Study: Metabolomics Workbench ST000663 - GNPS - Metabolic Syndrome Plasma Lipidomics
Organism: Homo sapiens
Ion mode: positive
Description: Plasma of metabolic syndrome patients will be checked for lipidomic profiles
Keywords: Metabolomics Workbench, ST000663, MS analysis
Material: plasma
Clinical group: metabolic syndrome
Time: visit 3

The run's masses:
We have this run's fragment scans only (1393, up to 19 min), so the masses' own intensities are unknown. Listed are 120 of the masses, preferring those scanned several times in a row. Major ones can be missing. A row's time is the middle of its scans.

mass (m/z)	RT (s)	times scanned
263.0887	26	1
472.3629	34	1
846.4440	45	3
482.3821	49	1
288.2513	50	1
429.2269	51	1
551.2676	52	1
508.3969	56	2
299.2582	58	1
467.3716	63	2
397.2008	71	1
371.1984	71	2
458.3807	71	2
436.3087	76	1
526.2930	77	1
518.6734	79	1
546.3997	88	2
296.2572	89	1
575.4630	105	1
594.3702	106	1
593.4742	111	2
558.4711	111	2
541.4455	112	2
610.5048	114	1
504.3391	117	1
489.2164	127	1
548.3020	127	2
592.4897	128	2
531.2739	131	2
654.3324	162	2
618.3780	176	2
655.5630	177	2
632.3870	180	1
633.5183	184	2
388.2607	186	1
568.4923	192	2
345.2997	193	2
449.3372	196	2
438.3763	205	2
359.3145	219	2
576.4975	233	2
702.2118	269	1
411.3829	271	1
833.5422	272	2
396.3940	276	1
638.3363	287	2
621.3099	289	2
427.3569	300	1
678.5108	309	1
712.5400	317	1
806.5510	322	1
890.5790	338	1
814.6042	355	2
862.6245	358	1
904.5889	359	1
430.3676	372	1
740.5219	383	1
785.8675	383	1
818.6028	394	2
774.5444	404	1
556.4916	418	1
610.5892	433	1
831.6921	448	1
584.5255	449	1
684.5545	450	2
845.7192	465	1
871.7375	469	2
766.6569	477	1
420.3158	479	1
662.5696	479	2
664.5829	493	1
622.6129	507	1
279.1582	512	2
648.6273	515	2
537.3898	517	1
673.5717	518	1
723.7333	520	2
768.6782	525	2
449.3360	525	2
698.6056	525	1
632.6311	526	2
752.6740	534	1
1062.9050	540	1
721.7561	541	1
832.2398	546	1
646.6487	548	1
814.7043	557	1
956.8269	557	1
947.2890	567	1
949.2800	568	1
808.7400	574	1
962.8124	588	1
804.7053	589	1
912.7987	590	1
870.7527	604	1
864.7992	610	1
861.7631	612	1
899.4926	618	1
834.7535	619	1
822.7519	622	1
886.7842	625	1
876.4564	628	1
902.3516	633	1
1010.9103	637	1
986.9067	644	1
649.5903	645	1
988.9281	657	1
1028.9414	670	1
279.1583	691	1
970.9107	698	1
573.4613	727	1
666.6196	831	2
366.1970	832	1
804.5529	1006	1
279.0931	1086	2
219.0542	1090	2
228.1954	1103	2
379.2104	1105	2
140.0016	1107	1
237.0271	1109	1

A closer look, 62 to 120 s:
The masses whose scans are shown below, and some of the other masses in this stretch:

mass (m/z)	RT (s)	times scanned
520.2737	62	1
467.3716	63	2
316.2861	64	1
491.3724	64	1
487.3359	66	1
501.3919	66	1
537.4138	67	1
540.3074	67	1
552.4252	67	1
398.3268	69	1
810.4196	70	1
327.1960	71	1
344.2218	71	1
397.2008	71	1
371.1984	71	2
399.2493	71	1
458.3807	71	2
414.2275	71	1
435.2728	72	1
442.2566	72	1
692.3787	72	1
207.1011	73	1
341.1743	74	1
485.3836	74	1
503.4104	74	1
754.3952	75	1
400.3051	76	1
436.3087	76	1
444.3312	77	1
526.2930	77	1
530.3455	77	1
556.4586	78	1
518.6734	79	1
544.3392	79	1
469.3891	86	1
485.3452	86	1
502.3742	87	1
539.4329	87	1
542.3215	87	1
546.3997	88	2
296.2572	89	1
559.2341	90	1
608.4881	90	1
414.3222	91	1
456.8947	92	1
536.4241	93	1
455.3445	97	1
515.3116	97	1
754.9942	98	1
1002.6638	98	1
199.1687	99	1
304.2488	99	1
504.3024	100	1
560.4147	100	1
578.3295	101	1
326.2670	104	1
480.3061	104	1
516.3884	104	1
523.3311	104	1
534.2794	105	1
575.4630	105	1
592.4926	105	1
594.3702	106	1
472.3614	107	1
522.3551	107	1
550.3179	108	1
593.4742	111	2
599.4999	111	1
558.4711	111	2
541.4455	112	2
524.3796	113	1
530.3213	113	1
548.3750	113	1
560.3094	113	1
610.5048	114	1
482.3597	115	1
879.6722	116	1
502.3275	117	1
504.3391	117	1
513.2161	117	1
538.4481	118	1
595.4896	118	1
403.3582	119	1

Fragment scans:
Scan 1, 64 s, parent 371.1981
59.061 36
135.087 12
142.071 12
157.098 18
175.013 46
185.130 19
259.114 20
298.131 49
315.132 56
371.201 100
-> By mass alone: 59.061 C2H7N2+. No confident formula. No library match.

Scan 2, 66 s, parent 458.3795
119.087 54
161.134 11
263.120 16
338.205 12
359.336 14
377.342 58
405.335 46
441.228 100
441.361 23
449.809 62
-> By mass alone: 119.087 C9H11+. No confident formula. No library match.

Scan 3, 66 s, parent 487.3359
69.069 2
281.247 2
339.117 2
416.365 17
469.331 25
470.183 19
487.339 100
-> Tentative composition C28H48NaO5+. Another ion of the same compound would help confirm this.
Fragment ions:
m/z 69.069 C5H9+
m/z 281.247 C18H33O2+
m/z 469.331 C28H46NaO4+ (H2O lost)
m/z 487.339 precursor

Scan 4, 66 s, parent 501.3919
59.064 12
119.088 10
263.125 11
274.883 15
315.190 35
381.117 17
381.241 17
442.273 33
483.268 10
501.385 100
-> No confident formula. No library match.

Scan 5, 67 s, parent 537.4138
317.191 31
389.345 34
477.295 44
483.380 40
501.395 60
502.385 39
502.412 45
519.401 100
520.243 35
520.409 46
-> Mass differences fit 2 H2O to 501.395. No confident formula. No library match.

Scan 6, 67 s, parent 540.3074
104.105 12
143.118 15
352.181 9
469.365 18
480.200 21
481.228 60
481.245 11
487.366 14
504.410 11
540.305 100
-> Tentative composition C26H48NNaO7P+. Another ion of the same compound would help confirm this.

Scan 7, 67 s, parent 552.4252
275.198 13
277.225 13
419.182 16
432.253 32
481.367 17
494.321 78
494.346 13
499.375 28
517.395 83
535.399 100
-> Tentative composition C32H58NO6+.

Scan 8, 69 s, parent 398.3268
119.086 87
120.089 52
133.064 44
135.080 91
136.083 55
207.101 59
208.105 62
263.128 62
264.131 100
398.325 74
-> Tentative composition C23H44NO4+.

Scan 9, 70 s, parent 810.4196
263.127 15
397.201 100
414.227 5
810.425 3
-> Tentative composition C48H60NO10+. Another ion of the same compound would help confirm this.
Fragment ions:
m/z 263.127 C15H19O4+
m/z 397.201 C24H29O5+
m/z 414.227 C24H32NO5+
m/z 810.425 precursor

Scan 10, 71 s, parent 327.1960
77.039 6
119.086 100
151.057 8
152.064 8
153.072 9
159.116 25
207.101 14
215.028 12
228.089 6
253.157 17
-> By mass alone: 119.086 C9H11+, 77.039 C6H5+. No confident formula. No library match.

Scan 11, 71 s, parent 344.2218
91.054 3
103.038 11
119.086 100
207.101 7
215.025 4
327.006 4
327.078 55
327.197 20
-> Tentative composition C21H30NO3+. Another ion of the same compound would help confirm this.
Fragment ions:
m/z 103.038 C4H7O3+
m/z 119.086 C9H11+
m/z 207.101 C12H15O3+
m/z 327.197 C21H27O3+ (NH3 lost)

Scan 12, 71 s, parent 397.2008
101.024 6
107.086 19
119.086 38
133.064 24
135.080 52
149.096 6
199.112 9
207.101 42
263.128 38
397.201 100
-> Tentative composition C24H29O5+.
Chance of each structure for C24H30O6 [M+H-H2O]+:
Dimethyldibenzylidene sorbitol, Cc1ccc(C2OC3COC(c4ccc(C)c(C)c4)OC3C(C(O)CO)O2)cc1C: 0.10
Cc1cc(C)cc(C2OC3COC(c4cc(C)cc(C)c4)OC3C(C(O)CO)O2)c1: 0.03
none of these: 0.87
Fragment ions:
m/z 101.024 C4H5O3+
m/z 107.086 C8H11+
m/z 119.086 C9H11+
m/z 133.064 C9H9O+
m/z 135.080 C9H11O+
m/z 149.096 C10H13O+
m/z 199.112 C14H15O+
m/z 207.101 C12H15O3+
m/z 263.128 C15H19O4+
m/z 397.201 precursor

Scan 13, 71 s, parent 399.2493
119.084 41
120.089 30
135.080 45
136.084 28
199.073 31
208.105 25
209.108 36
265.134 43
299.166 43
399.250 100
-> Tentative composition C18H40O7P+. A better scan would help confirm this.

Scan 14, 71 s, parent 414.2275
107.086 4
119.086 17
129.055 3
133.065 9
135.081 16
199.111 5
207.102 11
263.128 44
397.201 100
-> C24H32NO5+; most likely C24H28O5 as [M+NH4]+. No structure assigned.
Fragment ions:
m/z 119.086 C9H11+
m/z 133.065 C9H9O+
m/z 135.081 C9H11O+
m/z 199.111 C14H15O+
m/z 207.102 C12H15O3+
m/z 263.128 C15H19O4+
m/z 397.201 C24H29O5+ (NH3 lost)

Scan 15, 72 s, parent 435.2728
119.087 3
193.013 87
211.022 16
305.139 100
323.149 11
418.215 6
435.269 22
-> C25H39O6+; most likely C25H38O6 as [M+H]+. No structure assigned. Likely class: Benzene and substituted derivatives.
Chance of each structure for C25H38O6 [M+H]+:
2,5-bis(octoxycarbonyl)benzoic acid, CCCCCCCCOC(=O)c1ccc(C(=O)OCCCCCCCC)c(C(=O)O)c1: 0.10
2,5-bis(2-ethylhexoxycarbonyl)benzoic acid, CCCCC(CC)COC(=O)c1ccc(C(=O)OCC(CC)CCCC)c(C(=O)O)c1: 0.09
2,4-Di-(2-ethylhexyl) trimellitate, CCCCC(CC)COC(=O)c1ccc(C(=O)O)c(C(=O)OCC(CC)CCCC)c1: 0.06
3,4-bis(2-ethylhexoxycarbonyl)benzoic acid, CCCCC(CC)COC(=O)c1ccc(C(=O)O)cc1C(=O)OCC(CC)CCCC: 0.03
none of these: 0.72
Fragment ions:
m/z 193.013 C9H5O5+
m/z 305.139 C17H21O5+
m/z 323.149 C17H23O6+

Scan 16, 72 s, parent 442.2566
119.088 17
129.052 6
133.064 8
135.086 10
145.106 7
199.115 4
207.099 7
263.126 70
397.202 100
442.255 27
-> Tentative composition C26H36NO5+.
Fragment ions:
m/z 133.064 C9H9O+
m/z 263.126 C15H19O4+
m/z 397.202 C24H29O5+ (C2H7N lost)
m/z 442.255 precursor

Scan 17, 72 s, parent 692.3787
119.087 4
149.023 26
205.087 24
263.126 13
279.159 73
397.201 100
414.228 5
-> Formula candidates: C40H54NO9+ 0.12. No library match.

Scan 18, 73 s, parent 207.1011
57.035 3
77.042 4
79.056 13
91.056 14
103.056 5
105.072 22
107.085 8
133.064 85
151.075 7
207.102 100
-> Tentative composition C12H15O3+. The call may need more than this one scan.
Fragment ions:
m/z 107.085 C8H11+
m/z 133.064 C9H9O+ (C3H6O2 lost)
m/z 151.075 C9H11O2+ (C3H4O lost)
m/z 207.102 precursor

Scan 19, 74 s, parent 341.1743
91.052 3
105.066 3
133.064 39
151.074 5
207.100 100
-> Tentative composition C21H25O4+. Another ion of the same compound would help confirm this.

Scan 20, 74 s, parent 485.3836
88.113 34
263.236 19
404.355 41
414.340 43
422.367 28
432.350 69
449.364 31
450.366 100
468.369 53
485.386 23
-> Mass differences fit 2 H2O to 449.364. No confident formula. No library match.

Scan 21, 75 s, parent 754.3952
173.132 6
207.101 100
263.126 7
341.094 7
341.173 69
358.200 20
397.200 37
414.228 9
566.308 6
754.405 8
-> Formula candidates: C45H56NO9+ 0.12. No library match.

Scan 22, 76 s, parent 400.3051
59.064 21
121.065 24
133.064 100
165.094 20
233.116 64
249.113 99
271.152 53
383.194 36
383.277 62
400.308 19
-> Composition C22H42NO5+; not identified further. A better scan would help confirm this.

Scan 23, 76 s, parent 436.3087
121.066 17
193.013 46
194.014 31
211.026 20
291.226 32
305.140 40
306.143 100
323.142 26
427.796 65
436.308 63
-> By mass alone: 121.066 C8H9O+. No confident formula. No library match.

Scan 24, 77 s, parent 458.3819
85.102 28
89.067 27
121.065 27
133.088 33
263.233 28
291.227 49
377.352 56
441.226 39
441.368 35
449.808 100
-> By mass alone: 121.065 C8H9O+, 85.102 C6H13+. No confident formula. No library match.

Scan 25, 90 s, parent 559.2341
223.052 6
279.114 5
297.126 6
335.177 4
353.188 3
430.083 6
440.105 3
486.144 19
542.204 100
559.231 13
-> Formula candidates: C34H31N4O4+ 0.23. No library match.

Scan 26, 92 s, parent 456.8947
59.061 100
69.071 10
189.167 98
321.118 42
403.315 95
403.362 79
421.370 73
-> By mass alone: 69.071 C5H9+, 59.061 C2H7N2+. No confident formula. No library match.

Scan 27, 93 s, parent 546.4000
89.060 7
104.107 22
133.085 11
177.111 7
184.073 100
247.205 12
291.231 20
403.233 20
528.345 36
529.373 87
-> Mass differences fit NH3 to 529.373. By mass alone: 104.107 C5H14NO+, 89.060 C4H9O2+. Commonly read as 104.107 (choline), though other structures fit. No confident formula. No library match.

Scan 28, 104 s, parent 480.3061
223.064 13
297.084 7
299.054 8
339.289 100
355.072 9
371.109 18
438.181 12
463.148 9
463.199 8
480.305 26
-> Fragments are those of a lysophosphatidylethanolamine. Mass fits LPE 18:1, C23H46NO7P, as [M+H]+.
Fragment ions:
m/z 339.289 C21H39O3+
m/z 480.305 precursor

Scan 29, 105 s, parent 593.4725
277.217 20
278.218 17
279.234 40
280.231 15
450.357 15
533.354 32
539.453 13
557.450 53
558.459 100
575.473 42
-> Tentative composition C36H65O6+. A better scan would help confirm this.

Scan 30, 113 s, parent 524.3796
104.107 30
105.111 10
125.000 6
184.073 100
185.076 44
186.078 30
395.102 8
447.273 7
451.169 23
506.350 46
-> By mass alone: 104.107 C5H14NO+. Commonly read as 104.107 (choline), though other structures fit. No confident formula. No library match.

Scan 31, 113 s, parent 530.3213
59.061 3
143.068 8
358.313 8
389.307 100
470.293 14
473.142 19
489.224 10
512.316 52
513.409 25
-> Level 3: LPE 22:4 | C27H48NO7P | [M+H]+. The chain is known only by its carbons and double bonds.
Fragment ions:
m/z 358.313 C24H40NO+
m/z 389.307 C25H41O3+
m/z 512.316 C27H47NO6P+ (H2O lost)

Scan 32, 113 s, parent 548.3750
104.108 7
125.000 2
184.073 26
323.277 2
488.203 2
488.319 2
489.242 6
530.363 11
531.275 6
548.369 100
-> Tentatively the lipid LPC 20:2 (C28H54NO7P, [M+H]+).
Fragment ions:
m/z 104.108 C5H14NO+
m/z 125.000 C2H6O4P+
m/z 184.073 C5H15NO4P+
m/z 530.363 C28H53NO6P+ (H2O lost)
m/z 548.369 precursor

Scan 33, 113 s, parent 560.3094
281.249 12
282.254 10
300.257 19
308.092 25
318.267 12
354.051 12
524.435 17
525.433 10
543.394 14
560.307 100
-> Tentative composition C26H52KNO7P+. A better scan would help confirm this.

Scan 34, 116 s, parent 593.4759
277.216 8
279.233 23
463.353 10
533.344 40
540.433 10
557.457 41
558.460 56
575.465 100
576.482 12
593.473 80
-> Mass differences fit H2O to 575.465, 2 H2O to 557.457. No confident formula. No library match.

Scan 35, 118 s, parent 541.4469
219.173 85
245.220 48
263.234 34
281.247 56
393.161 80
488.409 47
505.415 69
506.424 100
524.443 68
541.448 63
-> Tentative composition C32H61O6+. Another ion of the same compound would help confirm this.

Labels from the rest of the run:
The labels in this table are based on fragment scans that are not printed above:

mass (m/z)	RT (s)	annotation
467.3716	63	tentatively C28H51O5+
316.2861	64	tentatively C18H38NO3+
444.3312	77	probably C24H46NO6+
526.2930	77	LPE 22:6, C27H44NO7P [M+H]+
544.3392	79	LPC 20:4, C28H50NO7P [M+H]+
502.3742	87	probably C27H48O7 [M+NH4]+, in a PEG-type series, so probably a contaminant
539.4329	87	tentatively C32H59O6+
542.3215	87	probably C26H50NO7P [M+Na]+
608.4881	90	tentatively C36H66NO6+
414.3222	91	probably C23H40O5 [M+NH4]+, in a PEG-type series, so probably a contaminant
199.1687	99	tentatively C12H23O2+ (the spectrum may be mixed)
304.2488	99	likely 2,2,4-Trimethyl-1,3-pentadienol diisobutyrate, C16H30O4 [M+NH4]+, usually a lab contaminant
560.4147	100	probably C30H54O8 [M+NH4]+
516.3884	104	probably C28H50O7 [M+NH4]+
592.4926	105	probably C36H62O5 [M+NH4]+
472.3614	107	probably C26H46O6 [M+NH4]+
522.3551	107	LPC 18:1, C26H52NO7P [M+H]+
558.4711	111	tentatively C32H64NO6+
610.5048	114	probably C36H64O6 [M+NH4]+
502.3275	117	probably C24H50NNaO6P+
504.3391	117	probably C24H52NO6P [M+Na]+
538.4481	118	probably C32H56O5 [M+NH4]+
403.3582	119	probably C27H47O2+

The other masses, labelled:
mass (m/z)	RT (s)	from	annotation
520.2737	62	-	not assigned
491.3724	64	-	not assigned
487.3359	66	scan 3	tentatively C28H48NaO5+
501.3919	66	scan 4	not assigned
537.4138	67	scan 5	not assigned
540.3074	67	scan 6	tentatively C26H48NNaO7P+
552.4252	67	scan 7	tentatively C32H58NO6+
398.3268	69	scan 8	tentatively C23H44NO4+
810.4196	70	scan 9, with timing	probably [2M+NH4]+ of the molecule that gives 414.2275 (C24H28O5)
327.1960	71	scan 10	not assigned
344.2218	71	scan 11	tentatively C21H30NO3+
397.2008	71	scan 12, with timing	probably [M+H]+ of the molecule that gives 414.2275 (C24H28O5)
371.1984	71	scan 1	not assigned
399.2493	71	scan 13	tentatively C18H40O7P+
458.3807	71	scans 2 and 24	not assigned
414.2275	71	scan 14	probably C24H28O5 [M+NH4]+
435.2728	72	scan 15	probably C25H38O6 [M+H]+
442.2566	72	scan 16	tentatively C26H36NO5+
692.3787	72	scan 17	not assigned
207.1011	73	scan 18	tentatively C12H15O3+
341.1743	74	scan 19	tentatively C21H25O4+
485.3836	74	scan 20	not assigned
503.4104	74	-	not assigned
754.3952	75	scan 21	not assigned
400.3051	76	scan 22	probably C22H42NO5+
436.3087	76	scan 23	not assigned
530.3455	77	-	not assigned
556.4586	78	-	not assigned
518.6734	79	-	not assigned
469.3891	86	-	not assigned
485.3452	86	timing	probably [M+H]+ of the molecule that gives 502.3742 (C27H48O7), in a PEG-type series, so probably a contaminant
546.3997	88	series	probably an ethoxylated polymer, one of a series 44.026 Da apart in neutral mass
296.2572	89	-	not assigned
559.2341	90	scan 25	not assigned
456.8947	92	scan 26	not assigned
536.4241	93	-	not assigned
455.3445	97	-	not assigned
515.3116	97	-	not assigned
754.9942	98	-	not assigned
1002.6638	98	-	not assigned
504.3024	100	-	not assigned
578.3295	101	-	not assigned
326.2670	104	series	probably an ethoxylated polymer, one of a series 44.026 Da apart in neutral mass
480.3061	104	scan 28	LPE 18:1, C23H46NO7P [M+H]+
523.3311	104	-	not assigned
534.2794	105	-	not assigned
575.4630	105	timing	probably [M+H]+ of the molecule that gives 592.4926 (C36H62O5)
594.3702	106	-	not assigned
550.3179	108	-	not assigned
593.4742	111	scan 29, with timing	probably [M+H]+ of the molecule that gives 610.5048 (C36H64O6)
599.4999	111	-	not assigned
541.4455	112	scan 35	tentatively C32H61O6+
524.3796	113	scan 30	not assigned
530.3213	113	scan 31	LPE 22:4, C27H48NO7P [M+H]+
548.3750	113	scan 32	tentatively LPC 20:2, C28H54NO7P [M+H]+
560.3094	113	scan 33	tentatively C26H52KNO7P+
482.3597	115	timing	probably [M+H]+ of the molecule that gives 504.3391 (C24H52NO6P)
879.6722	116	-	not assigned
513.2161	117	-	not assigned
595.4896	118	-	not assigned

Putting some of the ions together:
- At 71 s, 3 masses probably come from one molecule, C24H28O5: 414.2275 [M+NH4]+, 397.2008 [M+H]+ and 810.4196 [2M+NH4]+.
- At 87 s, 2 masses probably come from one molecule, C27H48O7, in a PEG-type series, so probably a contaminant: 502.3742 [M+NH4]+ and 485.3452 [M+H]+.
- At 105 s, 2 masses probably come from one molecule, C36H62O5: 592.4926 [M+NH4]+ and 575.4630 [M+H]+.
- At 114 s, 2 masses probably come from one molecule, C36H64O6: 610.5048 [M+NH4]+ and 593.4742 [M+H]+.
- At 117 s, 2 masses probably come from one molecule, C24H52NO6P: 504.3391 [M+Na]+ and 482.3597 [M+H]+.